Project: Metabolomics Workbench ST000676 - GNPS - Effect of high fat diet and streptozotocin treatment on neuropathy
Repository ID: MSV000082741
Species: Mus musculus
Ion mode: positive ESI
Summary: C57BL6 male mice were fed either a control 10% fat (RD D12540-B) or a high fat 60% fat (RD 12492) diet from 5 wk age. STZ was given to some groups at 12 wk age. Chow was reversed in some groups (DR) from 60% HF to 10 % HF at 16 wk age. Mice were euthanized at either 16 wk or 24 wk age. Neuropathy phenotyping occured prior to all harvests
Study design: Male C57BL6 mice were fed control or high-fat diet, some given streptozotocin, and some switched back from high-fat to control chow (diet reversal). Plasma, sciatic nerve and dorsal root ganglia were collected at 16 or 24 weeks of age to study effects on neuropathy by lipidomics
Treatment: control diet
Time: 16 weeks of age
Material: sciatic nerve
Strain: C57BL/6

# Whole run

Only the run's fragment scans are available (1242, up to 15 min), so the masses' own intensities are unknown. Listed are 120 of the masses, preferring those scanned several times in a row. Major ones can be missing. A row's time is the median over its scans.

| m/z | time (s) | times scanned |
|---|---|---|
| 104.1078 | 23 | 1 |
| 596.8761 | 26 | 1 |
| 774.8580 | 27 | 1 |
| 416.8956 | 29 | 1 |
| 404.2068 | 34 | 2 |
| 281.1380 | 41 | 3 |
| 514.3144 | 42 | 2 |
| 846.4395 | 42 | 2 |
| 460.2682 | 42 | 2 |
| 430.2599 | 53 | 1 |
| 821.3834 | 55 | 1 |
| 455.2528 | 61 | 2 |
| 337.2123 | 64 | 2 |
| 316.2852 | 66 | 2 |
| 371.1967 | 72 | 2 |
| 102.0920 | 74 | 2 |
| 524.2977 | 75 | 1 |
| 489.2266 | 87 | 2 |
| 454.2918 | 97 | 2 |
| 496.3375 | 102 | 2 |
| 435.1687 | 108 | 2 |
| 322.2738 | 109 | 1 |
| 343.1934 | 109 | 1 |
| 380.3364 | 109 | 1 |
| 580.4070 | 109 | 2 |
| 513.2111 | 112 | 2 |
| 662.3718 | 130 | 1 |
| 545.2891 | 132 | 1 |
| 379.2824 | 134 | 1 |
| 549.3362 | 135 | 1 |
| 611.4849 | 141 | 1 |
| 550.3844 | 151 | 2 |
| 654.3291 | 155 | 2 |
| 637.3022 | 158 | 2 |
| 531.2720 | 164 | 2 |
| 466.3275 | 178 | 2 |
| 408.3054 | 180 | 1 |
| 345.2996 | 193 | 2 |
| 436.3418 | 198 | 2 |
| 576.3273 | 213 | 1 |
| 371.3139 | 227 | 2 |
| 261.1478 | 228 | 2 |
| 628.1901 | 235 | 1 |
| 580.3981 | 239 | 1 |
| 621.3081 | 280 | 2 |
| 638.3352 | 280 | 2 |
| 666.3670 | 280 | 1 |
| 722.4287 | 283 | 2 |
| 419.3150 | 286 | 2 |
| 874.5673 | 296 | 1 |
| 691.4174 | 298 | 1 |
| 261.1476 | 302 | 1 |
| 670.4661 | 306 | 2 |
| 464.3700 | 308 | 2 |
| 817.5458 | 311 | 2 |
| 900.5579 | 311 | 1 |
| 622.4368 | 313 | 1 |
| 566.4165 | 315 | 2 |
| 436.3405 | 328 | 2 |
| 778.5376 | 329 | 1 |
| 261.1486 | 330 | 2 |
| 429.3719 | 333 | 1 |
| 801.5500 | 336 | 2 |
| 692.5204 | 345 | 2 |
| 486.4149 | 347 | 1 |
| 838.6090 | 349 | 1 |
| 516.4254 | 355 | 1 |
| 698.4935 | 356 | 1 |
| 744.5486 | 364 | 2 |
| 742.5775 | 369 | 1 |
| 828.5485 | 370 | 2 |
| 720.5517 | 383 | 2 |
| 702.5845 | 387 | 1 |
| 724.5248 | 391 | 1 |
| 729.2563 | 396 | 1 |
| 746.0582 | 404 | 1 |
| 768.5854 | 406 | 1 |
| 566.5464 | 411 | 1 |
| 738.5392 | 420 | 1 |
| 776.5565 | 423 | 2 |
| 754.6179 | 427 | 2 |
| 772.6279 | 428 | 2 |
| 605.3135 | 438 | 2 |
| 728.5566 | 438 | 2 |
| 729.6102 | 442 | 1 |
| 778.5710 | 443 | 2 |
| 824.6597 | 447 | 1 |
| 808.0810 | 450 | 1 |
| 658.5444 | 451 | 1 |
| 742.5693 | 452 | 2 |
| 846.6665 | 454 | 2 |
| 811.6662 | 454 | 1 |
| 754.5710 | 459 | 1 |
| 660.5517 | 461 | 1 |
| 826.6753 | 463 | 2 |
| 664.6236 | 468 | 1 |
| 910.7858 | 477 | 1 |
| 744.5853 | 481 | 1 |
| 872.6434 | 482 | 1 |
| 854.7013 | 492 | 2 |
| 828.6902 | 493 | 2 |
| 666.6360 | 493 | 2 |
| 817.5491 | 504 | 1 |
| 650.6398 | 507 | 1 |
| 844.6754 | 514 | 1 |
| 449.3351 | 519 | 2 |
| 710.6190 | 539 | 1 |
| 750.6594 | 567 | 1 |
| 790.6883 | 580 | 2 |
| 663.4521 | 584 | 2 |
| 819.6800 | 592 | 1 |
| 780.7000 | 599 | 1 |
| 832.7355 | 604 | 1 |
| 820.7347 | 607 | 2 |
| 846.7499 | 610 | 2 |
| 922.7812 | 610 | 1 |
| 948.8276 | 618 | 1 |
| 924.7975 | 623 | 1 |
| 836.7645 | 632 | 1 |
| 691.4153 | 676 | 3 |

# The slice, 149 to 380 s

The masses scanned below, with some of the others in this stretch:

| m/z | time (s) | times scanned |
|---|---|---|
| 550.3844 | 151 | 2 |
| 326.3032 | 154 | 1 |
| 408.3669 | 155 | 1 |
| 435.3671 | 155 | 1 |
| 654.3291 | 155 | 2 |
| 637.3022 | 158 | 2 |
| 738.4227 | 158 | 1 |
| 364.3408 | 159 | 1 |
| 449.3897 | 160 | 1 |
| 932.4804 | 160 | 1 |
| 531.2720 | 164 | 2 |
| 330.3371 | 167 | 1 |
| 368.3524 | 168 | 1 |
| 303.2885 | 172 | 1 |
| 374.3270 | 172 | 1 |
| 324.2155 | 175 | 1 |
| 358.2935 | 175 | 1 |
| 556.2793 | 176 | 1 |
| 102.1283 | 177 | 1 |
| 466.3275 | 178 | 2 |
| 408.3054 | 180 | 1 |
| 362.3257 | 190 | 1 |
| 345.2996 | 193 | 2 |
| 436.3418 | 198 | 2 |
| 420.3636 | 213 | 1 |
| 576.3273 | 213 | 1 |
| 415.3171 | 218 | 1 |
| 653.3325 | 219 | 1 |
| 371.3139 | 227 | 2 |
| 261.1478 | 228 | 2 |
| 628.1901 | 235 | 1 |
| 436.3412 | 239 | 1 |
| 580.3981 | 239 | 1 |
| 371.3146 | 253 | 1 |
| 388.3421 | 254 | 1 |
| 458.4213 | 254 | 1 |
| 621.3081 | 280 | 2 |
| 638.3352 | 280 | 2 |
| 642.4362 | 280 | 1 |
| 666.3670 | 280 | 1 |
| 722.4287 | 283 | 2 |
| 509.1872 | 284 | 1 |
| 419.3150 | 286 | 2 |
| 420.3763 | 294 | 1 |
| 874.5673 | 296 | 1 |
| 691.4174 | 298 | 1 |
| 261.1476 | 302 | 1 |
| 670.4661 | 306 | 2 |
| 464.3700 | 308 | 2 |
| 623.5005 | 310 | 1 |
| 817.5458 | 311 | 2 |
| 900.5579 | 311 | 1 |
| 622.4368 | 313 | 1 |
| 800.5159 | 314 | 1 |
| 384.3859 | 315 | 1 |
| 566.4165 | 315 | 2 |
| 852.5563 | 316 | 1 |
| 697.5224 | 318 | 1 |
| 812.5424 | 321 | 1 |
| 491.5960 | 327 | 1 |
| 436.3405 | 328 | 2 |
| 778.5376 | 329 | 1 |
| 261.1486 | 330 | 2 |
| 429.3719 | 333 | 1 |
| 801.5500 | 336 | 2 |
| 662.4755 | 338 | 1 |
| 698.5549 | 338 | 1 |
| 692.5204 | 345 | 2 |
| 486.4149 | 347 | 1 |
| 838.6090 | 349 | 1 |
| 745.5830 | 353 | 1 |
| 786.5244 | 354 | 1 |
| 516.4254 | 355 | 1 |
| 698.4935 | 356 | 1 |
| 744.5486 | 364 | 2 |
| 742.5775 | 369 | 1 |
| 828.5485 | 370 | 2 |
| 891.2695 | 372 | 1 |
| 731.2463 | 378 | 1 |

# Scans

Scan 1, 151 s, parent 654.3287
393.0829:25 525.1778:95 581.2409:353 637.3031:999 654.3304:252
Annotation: Ion formula probably C33H54NO8P2+.
Assigned peaks:
m/z 654.3304 C33H54NO8P2+ precursor
m/z 637.3031 C33H51O8P2+ (loss of NH3)
m/z 581.2409 C29H43O8P2+ (loss of C4H11N)
m/z 525.1778 C25H35O8P2+
Possible structures for C33H50O8P2 [M+NH4]+ (probability):
CC(C)(C)c1ccc(OP2(=O)OCC3(CO2)COP(=O)(Oc2ccc(C(C)(C)C)cc2C(C)(C)C)OC3)c(C(C)(C)C)c1: 38%
none of these: 62%

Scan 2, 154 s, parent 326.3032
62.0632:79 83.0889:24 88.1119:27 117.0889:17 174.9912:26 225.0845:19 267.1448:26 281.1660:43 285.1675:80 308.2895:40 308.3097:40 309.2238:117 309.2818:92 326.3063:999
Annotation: Composition C20H40NO2+; not identified further.

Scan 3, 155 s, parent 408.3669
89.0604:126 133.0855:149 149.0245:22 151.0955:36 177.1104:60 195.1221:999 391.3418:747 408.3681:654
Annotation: [M+NH4]+ of C22H46O5; a weak lead is 2-[2-[2-(2-tetradecoxyethoxy)ethoxy]ethoxy]ethanol, CCCCCCCCCCCCCCOCCOCCOCCOCCO or something close to it. Class: Organooxygen compounds.
Assigned peaks:
m/z 408.3681 C22H50NO5+ precursor
m/z 391.3418 C22H47O5+ (loss of NH3)
m/z 195.1221 C8H19O5+

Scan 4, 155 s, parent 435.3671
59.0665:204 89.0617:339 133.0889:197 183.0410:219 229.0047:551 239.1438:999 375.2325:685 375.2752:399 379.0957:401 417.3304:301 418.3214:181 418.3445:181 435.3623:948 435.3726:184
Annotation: Ion formula probably C24H51O6+.

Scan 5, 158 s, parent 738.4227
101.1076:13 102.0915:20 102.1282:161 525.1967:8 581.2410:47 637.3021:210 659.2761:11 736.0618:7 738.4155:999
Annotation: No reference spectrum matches. No confident formula. Low-mass fragments fit 102.1282 C6H16N+, 101.1076 C5H13N2+.

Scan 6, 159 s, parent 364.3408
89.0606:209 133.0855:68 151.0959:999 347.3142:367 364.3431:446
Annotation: [M+NH4]+ of C20H42O4; a weak lead is 2-[2-(2-tetradecoxyethoxy)ethoxy]ethanol, CCCCCCCCCCCCCCOCCOCCOCCO or something close to it. Class: Organooxygen compounds.
Assigned peaks:
m/z 364.3431 C20H46NO4+ precursor
m/z 347.3142 C20H43O4+ (loss of NH3)
m/z 151.0959 C6H15O4+

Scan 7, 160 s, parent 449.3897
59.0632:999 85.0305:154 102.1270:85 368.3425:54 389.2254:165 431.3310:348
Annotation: Ion formula probably C24H53N2O5+. Another ion of the same compound would help confirm this.

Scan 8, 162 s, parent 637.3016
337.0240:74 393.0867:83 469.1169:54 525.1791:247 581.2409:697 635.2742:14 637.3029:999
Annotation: Ion formula probably C33H51O8P2+. Another ion of the same compound would help confirm this.
Assigned peaks:
m/z 637.3029 C33H51O8P2+ precursor
m/z 581.2409 C29H43O8P2+ (loss of C4H8)
m/z 525.1791 C25H35O8P2+
m/z 469.1169 C21H27O8P2+
m/z 393.0867 C15H23O8P2+

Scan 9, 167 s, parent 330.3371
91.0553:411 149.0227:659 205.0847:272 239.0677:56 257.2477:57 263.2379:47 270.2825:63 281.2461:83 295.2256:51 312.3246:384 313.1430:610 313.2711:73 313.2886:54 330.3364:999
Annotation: Ion formula probably C20H44NO2+.

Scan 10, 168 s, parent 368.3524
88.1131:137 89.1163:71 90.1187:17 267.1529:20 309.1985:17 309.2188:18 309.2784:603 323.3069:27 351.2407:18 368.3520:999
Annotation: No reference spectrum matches. Formula candidates: C23H46NO2+ 0.55. The first would be C23H45NO2 as [M+H]+. Under C23H46NO2+: fragment formulas: 309.2784 C20H37O2+, 88.1131 C5H14N+. Losses from the precursor: C3H9N to 309.2784.

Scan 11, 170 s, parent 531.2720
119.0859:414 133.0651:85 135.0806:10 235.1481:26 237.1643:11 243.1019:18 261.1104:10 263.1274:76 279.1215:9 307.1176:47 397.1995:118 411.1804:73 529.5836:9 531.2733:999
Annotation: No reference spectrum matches. Formula candidates: C33H39O6+ 0.27. Low-mass fragments fit 119.0859 C9H11+.

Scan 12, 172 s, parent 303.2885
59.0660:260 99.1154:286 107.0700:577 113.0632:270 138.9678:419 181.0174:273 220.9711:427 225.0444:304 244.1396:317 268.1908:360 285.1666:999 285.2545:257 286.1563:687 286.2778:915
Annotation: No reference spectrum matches. No confident formula. Low-mass fragments fit 107.0700 C4H11O3+.

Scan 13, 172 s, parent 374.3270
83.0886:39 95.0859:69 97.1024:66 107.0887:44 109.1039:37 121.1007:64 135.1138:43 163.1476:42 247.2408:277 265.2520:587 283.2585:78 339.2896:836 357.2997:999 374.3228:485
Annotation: Probably MG 18:1, C21H40O4, as [M+NH4]+.
Assigned peaks:
m/z 374.3228 C21H44NO4+ precursor
m/z 357.2997 C21H41O4+ (loss of NH3)
m/z 339.2896 C21H39O3+ (loss of H2O + NH3)
m/z 265.2520 C18H33O+
m/z 247.2408 C18H31+
m/z 163.1476 C12H19+
m/z 121.1007 C9H13+
m/z 95.0859 C7H11+

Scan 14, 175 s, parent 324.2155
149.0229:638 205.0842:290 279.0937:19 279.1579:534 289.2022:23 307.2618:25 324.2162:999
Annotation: Ion formula probably C18H30NO4+. This spectrum alone may not be enough to confirm it.
Assigned peaks:
m/z 324.2162 C18H30NO4+ precursor
m/z 279.1579 C16H23O4+ (loss of C2H7N)
m/z 149.0229 C8H5O3+
Possible structures for C18H26O4 [M+NH4]+ (probability):
Dipentyl phthalate, CCCCCOC(=O)c1ccccc1C(=O)OCCCCC: 28%
none of these: 72%

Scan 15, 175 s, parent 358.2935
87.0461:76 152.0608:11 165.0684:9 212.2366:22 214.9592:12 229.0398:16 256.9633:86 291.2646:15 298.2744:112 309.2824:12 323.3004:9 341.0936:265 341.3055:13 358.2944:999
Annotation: Ion formula probably C20H40NO4+.

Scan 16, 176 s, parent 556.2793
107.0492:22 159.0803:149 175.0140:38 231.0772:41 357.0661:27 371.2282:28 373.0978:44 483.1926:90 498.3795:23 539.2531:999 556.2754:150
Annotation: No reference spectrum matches. Formula candidates: C30H39FN3O6+ 0.15; C30H42N3O5S+ 0.10. Losses from the precursor: NH3 to 539.2531.

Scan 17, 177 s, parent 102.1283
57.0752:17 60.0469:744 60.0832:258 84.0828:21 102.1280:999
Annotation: Ion formula probably C6H16N+.

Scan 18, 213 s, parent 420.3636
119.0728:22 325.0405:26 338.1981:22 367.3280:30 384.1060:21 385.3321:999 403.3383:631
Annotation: C23H50NO5+; most likely C23H46O5 as [M+NH4]+. No structure assigned.
Assigned peaks:
m/z 403.3383 C23H47O5+ (loss of NH3)
m/z 385.3321 C23H45O4+ (loss of H2O + NH3)
Possible structures for C23H46O5 [M+NH4]+ (probability):
[3-hydroxy-2,2-bis(hydroxymethyl)propyl] octadecanoate, CCCCCCCCCCCCCCCCCC(=O)OCC(CO)(CO)CO: 7%
CC(C)CCCCCCCCCCCCCCC(=O)OCC(CO)(CO)CO: 5%
none of these: 88%

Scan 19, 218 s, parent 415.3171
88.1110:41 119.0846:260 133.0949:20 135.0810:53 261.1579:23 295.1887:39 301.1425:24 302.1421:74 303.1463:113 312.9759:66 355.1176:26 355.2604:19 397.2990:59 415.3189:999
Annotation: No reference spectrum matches. No confident formula. Low-mass fragments fit 135.0810 C9H11O+, 88.1110 C5H14N+.

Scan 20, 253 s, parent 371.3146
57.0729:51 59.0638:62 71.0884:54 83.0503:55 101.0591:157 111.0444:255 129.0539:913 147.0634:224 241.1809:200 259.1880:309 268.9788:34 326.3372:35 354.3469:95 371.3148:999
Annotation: Composition C22H43O4+; not identified further. Another ion of the same compound would help confirm this.
Assigned peaks:
m/z 371.3148 C22H43O4+ precursor
m/z 241.1809 C14H25O3+
m/z 129.0539 C6H9O3+
m/z 111.0444 C6H7O2+
m/z 101.0591 C5H9O2+

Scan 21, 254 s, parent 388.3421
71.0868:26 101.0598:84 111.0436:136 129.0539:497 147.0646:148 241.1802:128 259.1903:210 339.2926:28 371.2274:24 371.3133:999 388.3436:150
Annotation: [M+NH4]+ of C22H42O4, probably Di(2-ethylhexyl) adipate, CCCCC(CC)COC(=O)CCCCC(=O)OCC(CC)CCCC. Class: Fatty Acyls.
Assigned peaks:
m/z 388.3436 C22H46NO4+ precursor
m/z 371.3133 C22H43O4+ (loss of NH3)
m/z 259.1903 C14H27O4+ (piece *OC(=O)CCCCC(=O)OCC(CC)CCCC)
m/z 147.0646 C6H11O4+
m/z 129.0539 C6H9O3+
m/z 111.0436 C6H7O2+
m/z 101.0598 C5H9O2+
Possible structures for C22H42O4 [M+NH4]+ (probability):
Di(2-ethylhexyl) adipate, CCCCC(CC)COC(=O)CCCCC(=O)OCC(CC)CCCC: 85%
Dioctyl adipate, CCCCCCCCOC(=O)CCCCC(=O)OCCCCCCCC: 7%
none of these: 8%

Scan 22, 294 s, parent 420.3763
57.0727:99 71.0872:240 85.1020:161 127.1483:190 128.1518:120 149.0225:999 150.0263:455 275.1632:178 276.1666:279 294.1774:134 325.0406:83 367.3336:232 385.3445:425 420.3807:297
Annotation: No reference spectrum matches. No confident formula. Low-mass fragments fit 127.1483 C9H19+, 85.1020 C6H13+.

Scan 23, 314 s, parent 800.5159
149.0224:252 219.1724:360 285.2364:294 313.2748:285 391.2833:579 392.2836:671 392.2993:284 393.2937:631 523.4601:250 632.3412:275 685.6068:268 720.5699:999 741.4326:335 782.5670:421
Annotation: Ion formula probably C48H70N3O7+. Another ion of the same compound would help confirm this.
Assigned peaks:
m/z 632.3412 C37H48N2O7+•
m/z 523.4601 C35H59N2O+
m/z 393.2937 C19H41N2O6+
m/z 392.2993 C20H42NO6+
m/z 392.2836 C26H36N2O+•
m/z 391.2833 C24H39O4+
m/z 313.2748 C19H37O3+
m/z 149.0224 C8H5O3+

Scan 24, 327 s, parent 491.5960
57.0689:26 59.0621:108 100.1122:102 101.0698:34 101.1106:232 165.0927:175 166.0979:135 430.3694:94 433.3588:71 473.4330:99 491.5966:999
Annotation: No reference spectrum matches. No confident formula. Low-mass fragments fit 101.0698 C4H9N2O+, 100.1122 C6H14N+, 57.0689 C4H9+.

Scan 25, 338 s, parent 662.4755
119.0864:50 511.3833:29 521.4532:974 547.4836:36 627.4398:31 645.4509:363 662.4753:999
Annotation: Fragments are those of a phosphatidylethanolamine. Mass fits PE 30:1, C35H68NO8P, as [M+H]+. Sum composition; the individual chains are not resolved.
Assigned peaks:
m/z 662.4753 C35H69NO8P+ precursor
m/z 645.4509 C35H66O8P+ (loss of NH3)
m/z 521.4532 C33H61O4+
m/z 119.0864 C9H11+

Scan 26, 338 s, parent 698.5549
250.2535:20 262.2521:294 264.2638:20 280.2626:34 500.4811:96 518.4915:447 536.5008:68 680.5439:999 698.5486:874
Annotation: [M+H]+ of C40H75NO8. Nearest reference: HexCer 18:2;O2/16:0; the fit is partial. Double-bond positions are not determined. (hexosylceramide).
Assigned peaks:
m/z 698.5486 C40H76NO8+ precursor
m/z 680.5439 C40H74NO7+ (loss of H2O)
m/z 500.4811 C34H62NO+
m/z 280.2626 C18H34NO+
m/z 262.2521 C18H32N+
m/z 250.2535 C17H32N+

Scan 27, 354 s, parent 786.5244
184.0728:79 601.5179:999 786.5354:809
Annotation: Level 3: PS 36:3 | C42H76NO10P | [M+H]+.
Assigned peaks:
m/z 786.5354 C42H77NO10P+ precursor
m/z 601.5179 C39H69O4+

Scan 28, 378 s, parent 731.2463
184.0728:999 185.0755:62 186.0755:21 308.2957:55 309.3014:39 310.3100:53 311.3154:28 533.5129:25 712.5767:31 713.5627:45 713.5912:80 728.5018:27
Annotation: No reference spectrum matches. Formula candidates: C37H40N4O10P+ 0.12.

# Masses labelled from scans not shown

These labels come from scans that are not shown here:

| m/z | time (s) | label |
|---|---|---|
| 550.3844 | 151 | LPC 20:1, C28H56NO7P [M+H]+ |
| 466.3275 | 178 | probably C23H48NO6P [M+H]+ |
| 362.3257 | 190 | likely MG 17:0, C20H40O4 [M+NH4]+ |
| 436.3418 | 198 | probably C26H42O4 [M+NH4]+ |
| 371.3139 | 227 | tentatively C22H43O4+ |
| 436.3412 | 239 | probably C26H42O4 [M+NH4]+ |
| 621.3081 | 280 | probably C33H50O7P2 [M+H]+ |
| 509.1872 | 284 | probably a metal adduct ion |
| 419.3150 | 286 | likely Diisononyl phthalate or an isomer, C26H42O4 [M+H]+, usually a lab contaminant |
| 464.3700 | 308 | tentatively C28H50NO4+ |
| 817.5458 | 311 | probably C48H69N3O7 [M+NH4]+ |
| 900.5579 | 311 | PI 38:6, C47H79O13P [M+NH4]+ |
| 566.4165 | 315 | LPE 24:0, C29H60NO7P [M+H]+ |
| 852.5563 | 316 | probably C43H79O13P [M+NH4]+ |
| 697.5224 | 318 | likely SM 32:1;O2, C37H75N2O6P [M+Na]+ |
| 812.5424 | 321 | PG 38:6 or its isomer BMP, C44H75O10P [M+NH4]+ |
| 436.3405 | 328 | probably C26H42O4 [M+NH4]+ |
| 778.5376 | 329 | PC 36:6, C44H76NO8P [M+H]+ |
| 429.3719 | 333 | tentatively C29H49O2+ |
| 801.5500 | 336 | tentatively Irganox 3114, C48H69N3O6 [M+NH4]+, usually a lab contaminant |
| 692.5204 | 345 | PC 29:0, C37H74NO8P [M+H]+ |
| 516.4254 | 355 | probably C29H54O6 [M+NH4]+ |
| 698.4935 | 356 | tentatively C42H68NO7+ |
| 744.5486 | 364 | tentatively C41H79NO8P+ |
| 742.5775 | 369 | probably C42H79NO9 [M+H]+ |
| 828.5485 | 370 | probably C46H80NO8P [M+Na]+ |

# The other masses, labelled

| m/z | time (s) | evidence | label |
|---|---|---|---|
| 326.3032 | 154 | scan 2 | probably C20H40NO2+ |
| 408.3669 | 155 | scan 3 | tentatively 2-[2-[2-(2-tetradecoxyethoxy)ethoxy]ethoxy]ethanol or an isomer, C22H46O5 [M+NH4]+, usually a lab contaminant |
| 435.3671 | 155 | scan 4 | tentatively C24H51O6+ |
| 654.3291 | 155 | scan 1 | tentatively C33H54NO8P2+ |
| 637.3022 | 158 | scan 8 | tentatively C33H51O8P2+ |
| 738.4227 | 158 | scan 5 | no label |
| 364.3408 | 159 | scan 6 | tentatively 2-[2-(2-tetradecoxyethoxy)ethoxy]ethanol or an isomer, C20H42O4 [M+NH4]+, usually a lab contaminant |
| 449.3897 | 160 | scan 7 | tentatively C24H53N2O5+ |
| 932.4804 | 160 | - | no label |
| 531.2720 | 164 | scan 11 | no label |
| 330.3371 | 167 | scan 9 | tentatively C20H44NO2+ |
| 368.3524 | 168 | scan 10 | no label |
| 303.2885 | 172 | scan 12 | no label |
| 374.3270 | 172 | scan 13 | likely MG 18:1, C21H40O4 [M+NH4]+ |
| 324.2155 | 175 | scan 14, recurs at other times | tentatively C18H30NO4+ (perhaps background, or a peak's tail) |
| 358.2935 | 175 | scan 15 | tentatively C20H40NO4+ |
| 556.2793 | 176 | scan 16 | no label |
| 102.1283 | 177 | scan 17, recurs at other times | tentatively C6H16N+ (perhaps background, or a peak's tail) |
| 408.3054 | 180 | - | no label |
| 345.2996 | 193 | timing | probably [M+H]+ of the molecule that gives 362.3257 (likely MG 17:0) |
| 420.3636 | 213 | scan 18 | probably C23H46O5 [M+NH4]+ |
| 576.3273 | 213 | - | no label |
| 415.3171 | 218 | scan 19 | no label |
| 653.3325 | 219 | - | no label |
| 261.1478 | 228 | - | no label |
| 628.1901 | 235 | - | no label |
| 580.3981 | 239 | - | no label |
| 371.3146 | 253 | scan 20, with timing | probably [M+H]+ of the molecule that gives 388.3421 (likely Di(2-ethylhexyl) adipate), usually a lab contaminant |
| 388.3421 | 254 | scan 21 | likely Di(2-ethylhexyl) adipate, C22H42O4 [M+NH4]+, usually a lab contaminant |
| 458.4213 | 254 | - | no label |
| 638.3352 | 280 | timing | probably [M+NH4]+ of the molecule that gives 621.3081 (C33H50O7P2) |
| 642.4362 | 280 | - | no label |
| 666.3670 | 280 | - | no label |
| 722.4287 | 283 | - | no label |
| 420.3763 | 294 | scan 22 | no label |
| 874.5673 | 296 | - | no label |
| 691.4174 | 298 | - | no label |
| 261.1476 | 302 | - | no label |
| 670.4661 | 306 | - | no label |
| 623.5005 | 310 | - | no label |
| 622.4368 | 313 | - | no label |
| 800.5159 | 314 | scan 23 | tentatively C48H70N3O7+ |
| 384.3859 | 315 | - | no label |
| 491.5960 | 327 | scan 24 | no label |
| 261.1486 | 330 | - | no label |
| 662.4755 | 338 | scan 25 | PE 30:1, C35H68NO8P [M+H]+ |
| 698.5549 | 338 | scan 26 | tentatively HexCer 18:2;O2/16:0 or an isomer, C40H75NO8 [M+H]+ |
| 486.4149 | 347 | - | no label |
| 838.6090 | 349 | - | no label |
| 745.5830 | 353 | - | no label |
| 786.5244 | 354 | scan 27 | PS 36:3, C42H76NO10P [M+H]+ |
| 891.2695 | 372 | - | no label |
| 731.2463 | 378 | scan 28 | no label |

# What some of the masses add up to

- At 190 s, 2 masses probably come from one molecule, likely MG 17:0 (C20H40O4): 362.3257 [M+NH4]+ and 345.2996 [M+H]+.
- At 254 s, 2 masses probably come from one molecule, likely Di(2-ethylhexyl) adipate (C22H42O4), usually a lab contaminant: 388.3421 [M+NH4]+ and 371.3146 [M+H]+.
- At 280 s, 2 masses probably come from one molecule, C33H50O7P2: 621.3081 [M+H]+ and 638.3352 [M+NH4]+.